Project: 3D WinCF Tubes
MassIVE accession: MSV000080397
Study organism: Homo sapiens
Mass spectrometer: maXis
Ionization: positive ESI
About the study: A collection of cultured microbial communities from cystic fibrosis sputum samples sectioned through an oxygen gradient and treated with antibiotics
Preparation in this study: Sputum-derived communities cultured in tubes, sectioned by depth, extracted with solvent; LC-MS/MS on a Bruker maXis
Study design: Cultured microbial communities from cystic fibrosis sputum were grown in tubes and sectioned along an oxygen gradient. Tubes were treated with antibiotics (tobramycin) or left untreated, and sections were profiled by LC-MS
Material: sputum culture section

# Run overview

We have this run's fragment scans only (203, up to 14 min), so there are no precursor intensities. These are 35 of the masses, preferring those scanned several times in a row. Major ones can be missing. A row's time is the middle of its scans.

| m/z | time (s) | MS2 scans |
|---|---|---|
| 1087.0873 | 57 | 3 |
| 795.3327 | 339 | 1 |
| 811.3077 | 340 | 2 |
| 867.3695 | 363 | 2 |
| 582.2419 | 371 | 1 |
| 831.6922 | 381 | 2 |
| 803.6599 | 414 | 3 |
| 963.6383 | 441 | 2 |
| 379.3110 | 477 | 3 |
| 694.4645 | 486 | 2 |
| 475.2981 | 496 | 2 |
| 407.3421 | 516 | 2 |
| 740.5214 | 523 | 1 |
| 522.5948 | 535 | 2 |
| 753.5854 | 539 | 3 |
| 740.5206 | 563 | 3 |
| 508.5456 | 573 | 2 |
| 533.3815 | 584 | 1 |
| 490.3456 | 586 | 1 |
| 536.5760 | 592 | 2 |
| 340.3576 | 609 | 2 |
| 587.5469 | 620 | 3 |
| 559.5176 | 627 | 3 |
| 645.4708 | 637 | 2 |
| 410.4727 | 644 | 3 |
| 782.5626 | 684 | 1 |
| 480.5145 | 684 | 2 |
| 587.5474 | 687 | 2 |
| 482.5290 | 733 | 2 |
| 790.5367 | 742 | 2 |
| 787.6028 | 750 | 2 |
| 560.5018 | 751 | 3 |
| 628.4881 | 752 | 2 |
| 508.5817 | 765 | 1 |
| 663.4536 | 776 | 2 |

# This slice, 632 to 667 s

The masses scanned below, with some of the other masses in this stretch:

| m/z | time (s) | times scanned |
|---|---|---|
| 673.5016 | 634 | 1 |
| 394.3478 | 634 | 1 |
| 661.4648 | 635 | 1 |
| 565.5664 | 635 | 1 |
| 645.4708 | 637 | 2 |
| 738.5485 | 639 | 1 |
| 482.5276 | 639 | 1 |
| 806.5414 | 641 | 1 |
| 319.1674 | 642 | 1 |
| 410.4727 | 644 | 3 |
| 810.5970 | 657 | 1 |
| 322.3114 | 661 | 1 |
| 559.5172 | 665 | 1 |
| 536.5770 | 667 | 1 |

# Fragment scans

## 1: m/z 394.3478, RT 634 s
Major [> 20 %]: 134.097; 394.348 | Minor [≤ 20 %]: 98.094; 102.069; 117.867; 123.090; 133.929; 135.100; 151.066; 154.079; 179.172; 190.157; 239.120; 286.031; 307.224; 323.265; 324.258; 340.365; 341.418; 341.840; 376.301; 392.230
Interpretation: Ion C28H44N+, likely [M+H]+ of C28H43N; structure open. This scan alone may not settle the call. (p = 0.86).
Annotated peaks:
134.097: C9H12N+
190.157: C13H20N+
394.348: C28H44N+ precursor

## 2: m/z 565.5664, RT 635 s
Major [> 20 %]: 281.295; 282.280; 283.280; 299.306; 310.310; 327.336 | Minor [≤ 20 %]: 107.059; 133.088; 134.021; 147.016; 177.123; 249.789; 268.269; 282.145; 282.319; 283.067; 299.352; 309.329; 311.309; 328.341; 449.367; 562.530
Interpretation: Likely N-[2-(hexadecanoylamino)ethyl]octadecanamide, CCCCCCCCCCCCCCCCCC(=O)NCCNC(=O)CCCCCCCCCCCCCCC or a close isomer (C36H72N2O2, [M+H]+). This scan alone may not settle the call. (p = 0.73).
Annotated peaks:
107.059: C6H7N2+
281.295: C18H37N2+
282.280: C18H36NO+
299.306: C18H39N2O+
310.310: C20H40NO+
327.336: C20H43N2O+

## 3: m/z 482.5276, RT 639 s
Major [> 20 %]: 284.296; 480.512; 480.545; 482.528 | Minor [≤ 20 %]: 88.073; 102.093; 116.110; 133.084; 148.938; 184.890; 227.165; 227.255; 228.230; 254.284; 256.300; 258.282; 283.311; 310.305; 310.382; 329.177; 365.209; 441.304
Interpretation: Composition C32H68NO+; not identified further. This scan alone may not settle the call.

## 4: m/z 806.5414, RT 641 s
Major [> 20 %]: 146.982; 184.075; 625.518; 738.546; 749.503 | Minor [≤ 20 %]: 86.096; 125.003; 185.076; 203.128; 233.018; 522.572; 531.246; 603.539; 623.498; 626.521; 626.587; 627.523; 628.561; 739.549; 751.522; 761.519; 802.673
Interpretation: Precursor loses CH3NO to 761.519. Low-mass fragments fit 86.096 C5H12N+.

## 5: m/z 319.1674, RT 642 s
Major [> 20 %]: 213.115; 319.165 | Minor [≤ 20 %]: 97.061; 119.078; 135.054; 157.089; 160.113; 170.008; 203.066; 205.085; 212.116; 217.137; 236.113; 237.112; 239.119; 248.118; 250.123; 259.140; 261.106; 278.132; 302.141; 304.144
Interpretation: Ion formula probably C20H24NaO2+. Another ion of the same compound would help confirm this.

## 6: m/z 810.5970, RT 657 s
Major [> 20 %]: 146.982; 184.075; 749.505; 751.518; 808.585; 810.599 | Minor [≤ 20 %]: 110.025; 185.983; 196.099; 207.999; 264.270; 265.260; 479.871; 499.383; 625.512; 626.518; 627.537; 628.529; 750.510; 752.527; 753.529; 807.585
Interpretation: Likely the lipid PC 38:4 (C46H84NO8P, [M+H]+). (p = 0.75).
Annotated peaks:
146.982: C4H4O4P+
207.999: C5H7NO6P+
627.537: C41H71O4+ loss of C5H14NO4P
628.529: C40H70NO4+ loss of C6H15O4P
810.599: C46H85NO8P+ precursor

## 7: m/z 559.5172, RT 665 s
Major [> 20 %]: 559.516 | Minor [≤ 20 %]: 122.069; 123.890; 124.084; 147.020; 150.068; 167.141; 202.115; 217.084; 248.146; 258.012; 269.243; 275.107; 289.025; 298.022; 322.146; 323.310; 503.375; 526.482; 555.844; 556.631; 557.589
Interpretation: Ion formula probably C34H68N2NaO2+. Another ion of the same compound would help confirm this.

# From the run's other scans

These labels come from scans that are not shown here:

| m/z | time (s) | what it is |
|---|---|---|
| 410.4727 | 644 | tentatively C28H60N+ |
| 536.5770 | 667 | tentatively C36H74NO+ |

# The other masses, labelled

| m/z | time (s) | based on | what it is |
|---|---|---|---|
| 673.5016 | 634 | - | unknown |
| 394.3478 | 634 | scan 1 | probably C28H43N [M+H]+ |
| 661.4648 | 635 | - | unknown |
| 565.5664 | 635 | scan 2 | likely N-[2-(hexadecanoylamino)ethyl]octadecanamide or an isomer, C36H72N2O2 [M+H]+, usually a lab contaminant |
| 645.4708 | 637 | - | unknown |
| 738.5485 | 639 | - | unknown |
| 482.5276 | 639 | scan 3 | probably C32H68NO+ |
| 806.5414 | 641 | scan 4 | unknown |
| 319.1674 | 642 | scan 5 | tentatively C20H24NaO2+ |
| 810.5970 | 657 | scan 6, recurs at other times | likely PC 38:4, C46H84NO8P [M+H]+ (perhaps background, or a peak's tail) |
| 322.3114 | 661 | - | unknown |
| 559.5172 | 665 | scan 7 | tentatively C34H68N2NaO2+ |